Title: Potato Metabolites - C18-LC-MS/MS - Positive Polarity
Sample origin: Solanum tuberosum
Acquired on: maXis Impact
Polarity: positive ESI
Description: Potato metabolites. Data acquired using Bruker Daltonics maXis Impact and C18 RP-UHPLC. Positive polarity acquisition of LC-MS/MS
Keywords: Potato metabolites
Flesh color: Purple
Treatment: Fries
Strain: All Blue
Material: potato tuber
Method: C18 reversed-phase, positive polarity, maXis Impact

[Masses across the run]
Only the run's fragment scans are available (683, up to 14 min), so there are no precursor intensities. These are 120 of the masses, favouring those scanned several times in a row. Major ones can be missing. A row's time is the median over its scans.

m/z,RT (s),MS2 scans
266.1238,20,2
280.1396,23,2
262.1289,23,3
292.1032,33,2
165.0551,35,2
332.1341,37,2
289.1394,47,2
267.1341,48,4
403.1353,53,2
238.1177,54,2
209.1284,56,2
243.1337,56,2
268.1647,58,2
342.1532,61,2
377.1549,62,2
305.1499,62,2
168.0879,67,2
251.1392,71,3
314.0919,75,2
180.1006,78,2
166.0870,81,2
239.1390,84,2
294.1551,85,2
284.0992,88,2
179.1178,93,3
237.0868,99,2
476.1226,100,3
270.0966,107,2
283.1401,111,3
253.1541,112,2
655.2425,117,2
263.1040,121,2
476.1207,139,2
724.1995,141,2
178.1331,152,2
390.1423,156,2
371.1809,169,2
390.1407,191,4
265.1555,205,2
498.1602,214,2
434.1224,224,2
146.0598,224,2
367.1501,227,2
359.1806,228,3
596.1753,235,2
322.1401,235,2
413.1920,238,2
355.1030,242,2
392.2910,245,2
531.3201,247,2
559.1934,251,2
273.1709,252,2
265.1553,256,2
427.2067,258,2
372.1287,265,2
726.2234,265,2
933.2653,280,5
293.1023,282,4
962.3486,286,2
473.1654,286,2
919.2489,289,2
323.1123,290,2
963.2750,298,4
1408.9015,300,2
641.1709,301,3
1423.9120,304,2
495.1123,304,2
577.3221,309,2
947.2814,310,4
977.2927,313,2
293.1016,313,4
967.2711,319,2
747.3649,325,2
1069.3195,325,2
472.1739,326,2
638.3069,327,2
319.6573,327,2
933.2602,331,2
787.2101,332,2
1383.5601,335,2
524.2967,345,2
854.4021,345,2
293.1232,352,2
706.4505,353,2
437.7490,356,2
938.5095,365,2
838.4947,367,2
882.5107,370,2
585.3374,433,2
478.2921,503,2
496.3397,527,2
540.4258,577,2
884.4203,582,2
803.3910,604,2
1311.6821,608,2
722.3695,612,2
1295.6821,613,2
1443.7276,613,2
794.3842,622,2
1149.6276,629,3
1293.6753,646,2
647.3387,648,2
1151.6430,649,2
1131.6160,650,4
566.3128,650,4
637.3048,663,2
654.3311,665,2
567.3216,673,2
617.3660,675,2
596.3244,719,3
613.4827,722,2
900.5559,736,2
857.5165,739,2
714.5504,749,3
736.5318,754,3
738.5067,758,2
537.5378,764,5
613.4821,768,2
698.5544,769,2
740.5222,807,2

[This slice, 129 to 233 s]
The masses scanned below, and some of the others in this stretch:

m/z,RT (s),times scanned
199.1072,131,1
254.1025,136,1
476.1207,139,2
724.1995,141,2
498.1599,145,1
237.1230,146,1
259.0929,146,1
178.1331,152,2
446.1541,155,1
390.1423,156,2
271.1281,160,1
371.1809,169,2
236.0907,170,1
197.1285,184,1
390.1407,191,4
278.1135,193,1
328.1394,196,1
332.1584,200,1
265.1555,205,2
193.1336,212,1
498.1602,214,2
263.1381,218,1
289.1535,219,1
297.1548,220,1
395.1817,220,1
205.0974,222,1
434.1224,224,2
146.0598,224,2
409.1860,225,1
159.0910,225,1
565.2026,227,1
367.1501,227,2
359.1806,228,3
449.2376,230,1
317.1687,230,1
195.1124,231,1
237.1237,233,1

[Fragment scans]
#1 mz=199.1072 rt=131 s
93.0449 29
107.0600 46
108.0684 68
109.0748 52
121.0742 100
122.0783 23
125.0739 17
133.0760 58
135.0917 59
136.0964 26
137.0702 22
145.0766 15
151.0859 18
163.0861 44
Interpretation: C9H15N2O3+; most likely C9H14N2O3 as [M+H]+. No structure assigned. Likely class: Diazines.
Ranked candidates for C9H14N2O3 [M+H]+: 2-Methyl-3-(2',3',4'-trihydroxybutyl)pyrazine, Cc1nccnc1CC(O)C(O)CO (36%); 4-(6-methylpyrazin-2-yl)butane-1,2,3-triol, Cc1cncc(CC(O)C(O)CO)n1 (17%); none of these (47%)
Fragment ions: 163.0861 = C9H11N2O+ loss of 2 H2O; 151.0859 = C8H11N2O+ loss of CH4O2; 145.0766 = C9H9N2+ loss of 3 H2O; 137.0702 = C7H9N2O+ loss of C2H6O2; 135.0917 = C8H11N2+ loss of CH2O2 + H2O; 133.0760 = C8H9N2+; 109.0748 = C6H9N2+ loss of C3H6O3; 107.0600 = C6H7N2+ loss of C3H8O3; 93.0449 = C5H5N2+

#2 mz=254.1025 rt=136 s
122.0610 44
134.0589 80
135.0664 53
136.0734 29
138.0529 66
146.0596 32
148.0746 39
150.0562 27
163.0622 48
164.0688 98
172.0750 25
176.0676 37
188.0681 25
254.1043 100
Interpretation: C12H16NO5+; most likely C12H15NO5 as [M+H]+. No structure assigned.
Ranked candidates for C12H15NO5 [M+H]+: O=Cc1ccc2n1CC1(CC(O)C(CO)O1)OC2 (28%); O=Cc1ccc2n1CC1(CC(O)C(O)CO1)OC2 (6%); O=Cc1ccc2n1CC1(CC2)OC(O)C(CO)O1 (3%); none of these (63%)
Fragment ions: 254.1043 = C12H16NO5+ (precursor); 172.0750 = C11H10NO+; 148.0746 = C9H10NO+; 146.0596 = C9H8NO+; 134.0589 = C8H8NO+; 122.0610 = C7H8NO+

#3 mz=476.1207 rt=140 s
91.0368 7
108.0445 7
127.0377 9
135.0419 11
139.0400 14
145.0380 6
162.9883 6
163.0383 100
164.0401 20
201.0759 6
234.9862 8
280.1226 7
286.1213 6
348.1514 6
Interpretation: Best ion formula, uncertain: C19H26NO11S+. A better scan would help confirm this.
Fragment ions: 280.1226 = C11H22NO5S+; 201.0759 = C9H13O5+; 163.0383 = C9H7O3+; 162.9883 = C4H3O7+; 139.0400 = C7H7O3+; 127.0377 = C6H7O3+; 108.0445 = C6H6NO+

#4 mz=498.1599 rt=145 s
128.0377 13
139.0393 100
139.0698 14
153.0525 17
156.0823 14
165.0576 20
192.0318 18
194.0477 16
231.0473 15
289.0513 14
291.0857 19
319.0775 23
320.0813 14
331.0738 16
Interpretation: Best ion formula, uncertain: C22H28NO12+. A better scan would help confirm this.

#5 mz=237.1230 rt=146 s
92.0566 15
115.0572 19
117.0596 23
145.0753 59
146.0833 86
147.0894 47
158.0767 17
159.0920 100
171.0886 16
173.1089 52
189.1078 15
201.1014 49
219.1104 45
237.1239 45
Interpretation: C12H17N2O3+; most likely C12H16N2O3 as [M+H]+. No structure assigned.
Fragment ions: 237.1239 = C12H17N2O3+ (precursor); 201.1014 = C12H13N2O+ loss of 2 H2O; 159.0920 = C10H11N2+ loss of C2H6O3; 145.0753 = C9H9N2+ loss of C3H8O3

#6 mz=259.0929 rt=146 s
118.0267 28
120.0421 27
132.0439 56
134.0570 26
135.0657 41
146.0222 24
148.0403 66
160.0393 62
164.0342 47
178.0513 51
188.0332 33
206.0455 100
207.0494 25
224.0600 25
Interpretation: Best ion formula, uncertain: C10H15N2O6+.
Fragment ions: 206.0455 = C10H8NO4+ loss of 2 H2O + NH3; 188.0332 = C10H6NO3+; 164.0342 = C8H6NO3+; 160.0393 = C9H6NO2+; 148.0403 = C8H6NO2+; 135.0657 = C5H11O4+; 132.0439 = C8H6NO+

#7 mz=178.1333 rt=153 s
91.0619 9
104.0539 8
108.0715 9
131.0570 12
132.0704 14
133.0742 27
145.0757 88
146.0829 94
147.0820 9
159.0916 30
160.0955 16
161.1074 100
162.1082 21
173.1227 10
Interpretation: Best ion formula, uncertain: C10H16N3+. Some main peaks are unassigned, so the spectrum may be mixed.

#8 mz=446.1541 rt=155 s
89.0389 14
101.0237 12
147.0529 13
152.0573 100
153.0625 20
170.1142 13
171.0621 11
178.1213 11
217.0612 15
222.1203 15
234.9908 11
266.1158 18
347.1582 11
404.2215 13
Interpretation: By mass alone: 101.0237 C4H5O3+, 89.0389 C7H5+.

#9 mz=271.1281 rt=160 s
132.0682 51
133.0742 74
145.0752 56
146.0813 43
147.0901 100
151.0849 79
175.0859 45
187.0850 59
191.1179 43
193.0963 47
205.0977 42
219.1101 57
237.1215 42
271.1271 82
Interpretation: C12H19N2O5+; most likely C12H18N2O5 as [M+H]+. No structure assigned.
Ranked candidates: OCC(O)C=Cc1cnc(CC(O)C(O)CO)cn1 as [M+H]+ (43%); 4-[6-(2,3,4-trihydroxybutyl)pyrazin-2-yl]butane-1,2,3-triol, OCC(O)C(O)Cc1cncc(CC(O)C(O)CO)n1 as [M+H-H2O]+ (6%); none of these (51%)
Fragment ions: 271.1271 = C12H19N2O5+ (precursor); 205.0977 = C11H13N2O2+; 193.0963 = C10H13N2O2+ loss of C2H6O3; 191.1179 = C11H15N2O+ loss of CH4O4; 187.0850 = C11H11N2O+; 175.0859 = C10H11N2O+; 146.0813 = C6H12NO3+; 145.0752 = C9H9N2+

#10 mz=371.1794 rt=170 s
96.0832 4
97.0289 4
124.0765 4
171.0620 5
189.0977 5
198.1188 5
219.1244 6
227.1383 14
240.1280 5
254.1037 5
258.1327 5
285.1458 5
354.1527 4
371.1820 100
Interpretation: Neutral losses: NH3 to 354.1527. By mass alone: 124.0765 C7H10NO+.

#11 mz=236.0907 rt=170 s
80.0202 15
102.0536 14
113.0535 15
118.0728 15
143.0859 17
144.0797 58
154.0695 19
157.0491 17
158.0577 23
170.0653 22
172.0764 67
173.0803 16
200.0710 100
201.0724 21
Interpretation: Best ion formula, uncertain: C12H14NO4+.
Fragment ions: 200.0710 = C12H10NO2+ loss of 2 H2O; 172.0764 = C11H10NO+ loss of CH2O2 + H2O; 157.0491 = C7H9O4+ loss of C5H5N; 144.0797 = C10H10N+ loss of C2H4O4; 143.0859 = C11H11+ loss of CH3NO4; 102.0536 = C4H8NO2+

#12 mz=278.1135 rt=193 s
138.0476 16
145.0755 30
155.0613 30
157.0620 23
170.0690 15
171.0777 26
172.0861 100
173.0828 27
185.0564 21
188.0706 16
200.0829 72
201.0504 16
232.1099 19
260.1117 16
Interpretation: Best ion formula, uncertain: C13H16N3O4+.
Fragment ions: 188.0706 = C11H10NO2+ loss of C2H6N2O2; 185.0564 = C7H9N2O4+ loss of C6H7N; 172.0861 = C10H10N3+; 171.0777 = C7H11N2O3+; 155.0613 = C10H7N2+; 145.0755 = C9H9N2+

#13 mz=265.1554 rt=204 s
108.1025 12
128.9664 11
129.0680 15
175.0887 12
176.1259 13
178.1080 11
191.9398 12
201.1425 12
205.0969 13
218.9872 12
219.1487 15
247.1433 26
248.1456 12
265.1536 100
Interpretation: Best ion formula, uncertain: C14H21N2O3+. Some main peaks are unassigned, so the spectrum may be mixed.

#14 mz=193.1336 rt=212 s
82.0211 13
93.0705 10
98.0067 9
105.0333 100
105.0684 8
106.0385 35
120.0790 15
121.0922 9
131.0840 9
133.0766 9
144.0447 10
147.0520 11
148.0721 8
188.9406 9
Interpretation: C11H17N2O+; most likely C11H16N2O as [M+H]+. No structure assigned. Likely class: Benzene and substituted derivatives.
Ranked candidates for C11H16N2O [M+H]+: N-[2-(dimethylamino)ethyl]benzamide, CN(C)CCNC(=O)c1ccccc1 (14%); Aminobutyl benzamide, NCCCCNC(=O)c1ccccc1 (6%); none of these (80%)
Fragment ions: 133.0766 = C8H9N2+ loss of C3H8O; 105.0684 = C8H9+ loss of C3H8N2O; 105.0333 = C7H5O+ loss of C4H12N2; 93.0705 = C7H9+

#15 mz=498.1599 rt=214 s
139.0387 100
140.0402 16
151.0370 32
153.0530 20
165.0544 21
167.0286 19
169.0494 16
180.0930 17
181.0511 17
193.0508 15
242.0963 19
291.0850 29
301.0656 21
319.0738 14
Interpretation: Best ion formula, uncertain: C22H28NO12+.
Fragment ions: 291.0850 = C15H15O6+; 242.0963 = C18H12N+; 193.0508 = C10H9O4+; 169.0494 = C8H9O4+; 165.0544 = C9H9O3+; 139.0387 = C7H7O3+

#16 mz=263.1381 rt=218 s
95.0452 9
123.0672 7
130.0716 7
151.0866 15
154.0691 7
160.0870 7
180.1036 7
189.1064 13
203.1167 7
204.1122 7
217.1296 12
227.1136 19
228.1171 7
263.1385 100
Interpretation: Neutral losses: C2H4O2 to 203.1167.

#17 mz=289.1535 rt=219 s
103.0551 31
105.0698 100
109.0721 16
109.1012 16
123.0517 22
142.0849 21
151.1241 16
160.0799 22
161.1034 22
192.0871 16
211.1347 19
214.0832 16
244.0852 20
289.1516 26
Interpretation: Best ion formula, uncertain: C14H22N2NaO3+. This ion alone may not settle the call.
Fragment ions: 289.1516 = C14H22N2NaO3+ (precursor); 214.0832 = C11H13NNaO2+ loss of C3H9NO; 161.1034 = C8H14N2Na+; 151.1241 = C9H15N2+; 123.0517 = C4H8N2NaO+; 109.1012 = C8H13+; 105.0698 = C8H9+; 103.0551 = C8H7+

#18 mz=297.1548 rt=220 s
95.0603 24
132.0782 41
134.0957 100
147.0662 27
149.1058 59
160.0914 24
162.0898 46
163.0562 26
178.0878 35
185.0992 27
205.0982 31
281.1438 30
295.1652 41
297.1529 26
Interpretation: By mass alone: 95.0603 C5H7N2+.

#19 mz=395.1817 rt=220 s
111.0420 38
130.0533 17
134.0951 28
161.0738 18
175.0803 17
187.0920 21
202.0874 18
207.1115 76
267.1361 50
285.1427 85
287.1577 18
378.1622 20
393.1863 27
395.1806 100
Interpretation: Best ion formula, uncertain: C19H27N2O7+. This ion alone may not settle the call.
Fragment ions: 395.1806 = C19H27N2O7+ (precursor); 287.1577 = C13H23N2O5+; 285.1427 = C13H21N2O5+; 267.1361 = C18H19O2+; 207.1115 = C11H15N2O2+; 202.0874 = C12H12NO2+; 134.0951 = C9H12N+

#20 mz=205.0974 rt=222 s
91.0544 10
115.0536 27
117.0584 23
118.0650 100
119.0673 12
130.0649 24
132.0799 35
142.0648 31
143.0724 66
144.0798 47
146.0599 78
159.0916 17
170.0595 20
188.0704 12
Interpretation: Level 2: Tryptophan | C11H12N2O2 | [M+H]+ | NC(Cc1c[nH]c2ccccc12)C(=O)O. (Organoheterocyclic compounds / Indoles and derivatives).
Fragment ions: 188.0704 = C11H10NO2+ loss of NH3; 170.0595 = C11H8NO+ loss of H2O + NH3; 159.0916 = C10H11N2+ tryptophan immonium; 146.0599 = C9H8NO+ loss of C2H5NO; 144.0798 = C10H10N+ loss of CH3NO2; 142.0648 = C10H8N+ loss of CH5NO2; 132.0799 = C9H10N+ (piece *Cc1c[nH]c2ccccc12); 130.0649 = C9H8N+ indolylmethyl (quinolinium); 118.0650 = C8H8N+ (piece *c1c[nH]c2ccccc12); 115.0536 = C9H7+ loss of C2H6N2O2; 91.0544 = C7H7+

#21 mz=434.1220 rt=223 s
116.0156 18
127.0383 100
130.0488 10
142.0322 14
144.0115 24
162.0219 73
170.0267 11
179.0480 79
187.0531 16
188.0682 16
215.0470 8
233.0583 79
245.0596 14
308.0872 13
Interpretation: C16H24N3O9S+; most likely C16H23N3O9S as [M+H]+. No structure assigned. Likely class: Carboxylic acids and derivatives.
Fragment ions: 308.0872 = C13H14N3O6+; 215.0470 = C8H11N2O3S+; 170.0267 = C7H8NO2S+; 162.0219 = C5H8NO3S+; 144.0115 = C5H6NO2S+; 142.0322 = C6H8NOS+; 130.0488 = C5H8NO3+; 127.0383 = C6H7O3+; 116.0156 = C4H6NOS+

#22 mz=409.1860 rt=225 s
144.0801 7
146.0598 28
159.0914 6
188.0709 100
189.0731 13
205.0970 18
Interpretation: The ion is C22H25N4O4+. Likely class: Indoles and derivatives.
Fragment ions: 205.0970 = C11H13N2O2+; 188.0709 = C11H10NO2+; 159.0914 = C10H11N2+; 146.0598 = C9H8NO+; 144.0801 = C10H10N+

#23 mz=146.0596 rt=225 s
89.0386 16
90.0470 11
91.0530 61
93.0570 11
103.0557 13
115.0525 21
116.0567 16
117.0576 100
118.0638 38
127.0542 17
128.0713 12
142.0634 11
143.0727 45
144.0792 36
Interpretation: The ion is C9H8NO+. Likely class: Indoles and derivatives. Possibly formed in the source.
Fragment ions: 91.0530 = C7H7+ loss of C2HNO; 89.0386 = C7H5+ loss of C2H3NO

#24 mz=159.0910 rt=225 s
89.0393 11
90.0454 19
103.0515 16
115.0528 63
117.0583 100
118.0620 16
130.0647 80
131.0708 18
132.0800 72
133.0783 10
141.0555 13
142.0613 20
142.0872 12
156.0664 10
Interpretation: C10H11N2+; most likely C10H10N2 as [M+H]+. No structure assigned. Likely class: Indoles and derivatives.
Ranked candidates for C10H10N2 [M+H]+: 1,2,3,4-tetrahydropyrrolo[2,3-b]indole, c1ccc2c3c([nH]c2c1)NCC3 (39%); 3-(aziridin-2-yl)-1H-indole, c1ccc2c(C3CN3)c[nH]c2c1 (10%); 2-(1H-indol-3-yl)ethanimine, N=CCc1c[nH]c2ccccc12 (6%); none of these (45%)
Fragment ions: 132.0800 = C9H10N+ loss of HCN; 130.0647 = C9H8N+ loss of CH3N; 115.0528 = C9H7+ loss of CH4N2; 89.0393 = C7H5+ loss of C3H6N2

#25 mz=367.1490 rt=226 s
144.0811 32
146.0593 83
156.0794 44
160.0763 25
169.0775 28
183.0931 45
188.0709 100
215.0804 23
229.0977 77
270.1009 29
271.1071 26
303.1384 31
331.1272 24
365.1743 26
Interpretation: C17H23N2O7+; most likely C17H22N2O7 as [M+H]+. No structure assigned.
Ranked candidates for C17H22N2O7 [M+H]+: 1-beta-D-Glucopyranosyl-L-tryptophan, NC(Cc1cn(C2OC(CO)C(O)C(O)C2O)c2ccccc12)C(=O)O (18%); O=CC(NC(Cc1c[nH]c2ccccc12)C(=O)O)C(O)C(O)C(O)CO (in silico) (4%); none of these (78%)
Fragment ions: 331.1272 = C17H19N2O5+ loss of 2 H2O; 271.1071 = C15H15N2O3+; 229.0977 = C13H13N2O2+; 215.0804 = C12H11N2O2+; 188.0709 = C11H10NO2+; 160.0763 = C10H10NO+; 156.0794 = C11H10N+; 146.0593 = C9H8NO+; 144.0811 = C10H10N+

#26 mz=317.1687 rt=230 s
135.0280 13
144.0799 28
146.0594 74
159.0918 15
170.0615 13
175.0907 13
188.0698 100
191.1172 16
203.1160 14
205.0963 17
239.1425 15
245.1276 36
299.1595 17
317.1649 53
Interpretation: Neutral losses: H2O to 299.1595.

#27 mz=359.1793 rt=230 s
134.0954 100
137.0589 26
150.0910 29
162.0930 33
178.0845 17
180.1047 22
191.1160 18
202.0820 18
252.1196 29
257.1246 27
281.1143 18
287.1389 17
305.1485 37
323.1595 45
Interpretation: Neutral losses: 2 H2O to 323.1595, 3 H2O to 305.1485. Ranked ion formulas (unconfirmed): C16H27N2O7+, score 0.13.

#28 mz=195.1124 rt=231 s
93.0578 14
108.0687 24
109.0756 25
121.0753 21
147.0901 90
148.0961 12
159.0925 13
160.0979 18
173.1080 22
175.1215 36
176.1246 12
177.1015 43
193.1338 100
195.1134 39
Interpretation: C10H15N2O2+; most likely C10H14N2O2 as [M+H]+. No structure assigned. Some main peaks are unassigned, so the spectrum may be mixed.

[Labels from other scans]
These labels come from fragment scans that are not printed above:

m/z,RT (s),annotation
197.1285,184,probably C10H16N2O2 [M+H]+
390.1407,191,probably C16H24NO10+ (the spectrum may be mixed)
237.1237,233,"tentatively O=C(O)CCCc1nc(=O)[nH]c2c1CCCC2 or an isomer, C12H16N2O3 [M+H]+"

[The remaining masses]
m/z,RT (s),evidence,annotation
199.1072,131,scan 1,probably C9H14N2O3 [M+H]+
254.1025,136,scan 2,probably C12H15NO5 [M+H]+
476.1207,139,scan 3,tentatively C19H26NO11S+
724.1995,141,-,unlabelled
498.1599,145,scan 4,tentatively C22H28NO12+
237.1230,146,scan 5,probably C12H16N2O3 [M+H]+
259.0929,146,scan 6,tentatively C10H15N2O6+
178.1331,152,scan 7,tentatively C10H16N3+ (the spectrum may be mixed)
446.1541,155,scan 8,unlabelled
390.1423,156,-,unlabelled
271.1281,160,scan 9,probably C12H18N2O5 [M+H]+
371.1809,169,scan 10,unlabelled
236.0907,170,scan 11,tentatively C12H14NO4+
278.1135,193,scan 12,tentatively C13H16N3O4+
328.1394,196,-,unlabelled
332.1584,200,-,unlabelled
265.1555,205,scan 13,tentatively C14H21N2O3+ (the spectrum may be mixed)
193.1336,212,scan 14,probably C11H16N2O [M+H]+
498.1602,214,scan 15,tentatively C22H28NO12+
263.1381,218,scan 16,unlabelled
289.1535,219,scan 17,tentatively C14H22N2NaO3+
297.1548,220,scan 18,unlabelled
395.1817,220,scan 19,tentatively C19H27N2O7+
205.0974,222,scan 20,"putatively Tryptophan, C11H12N2O2 [M+H]+"
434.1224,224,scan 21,probably C16H23N3O9S [M+H]+
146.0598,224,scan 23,C9H8NO+
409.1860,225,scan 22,C22H25N4O4+
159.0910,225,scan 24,probably C10H10N2 [M+H]+
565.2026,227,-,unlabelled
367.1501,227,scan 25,probably C17H22N2O7 [M+H]+
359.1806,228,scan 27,unlabelled
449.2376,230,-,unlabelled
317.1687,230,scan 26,unlabelled
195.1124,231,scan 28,probably C10H14N2O2 [M+H]+ (the spectrum may be mixed)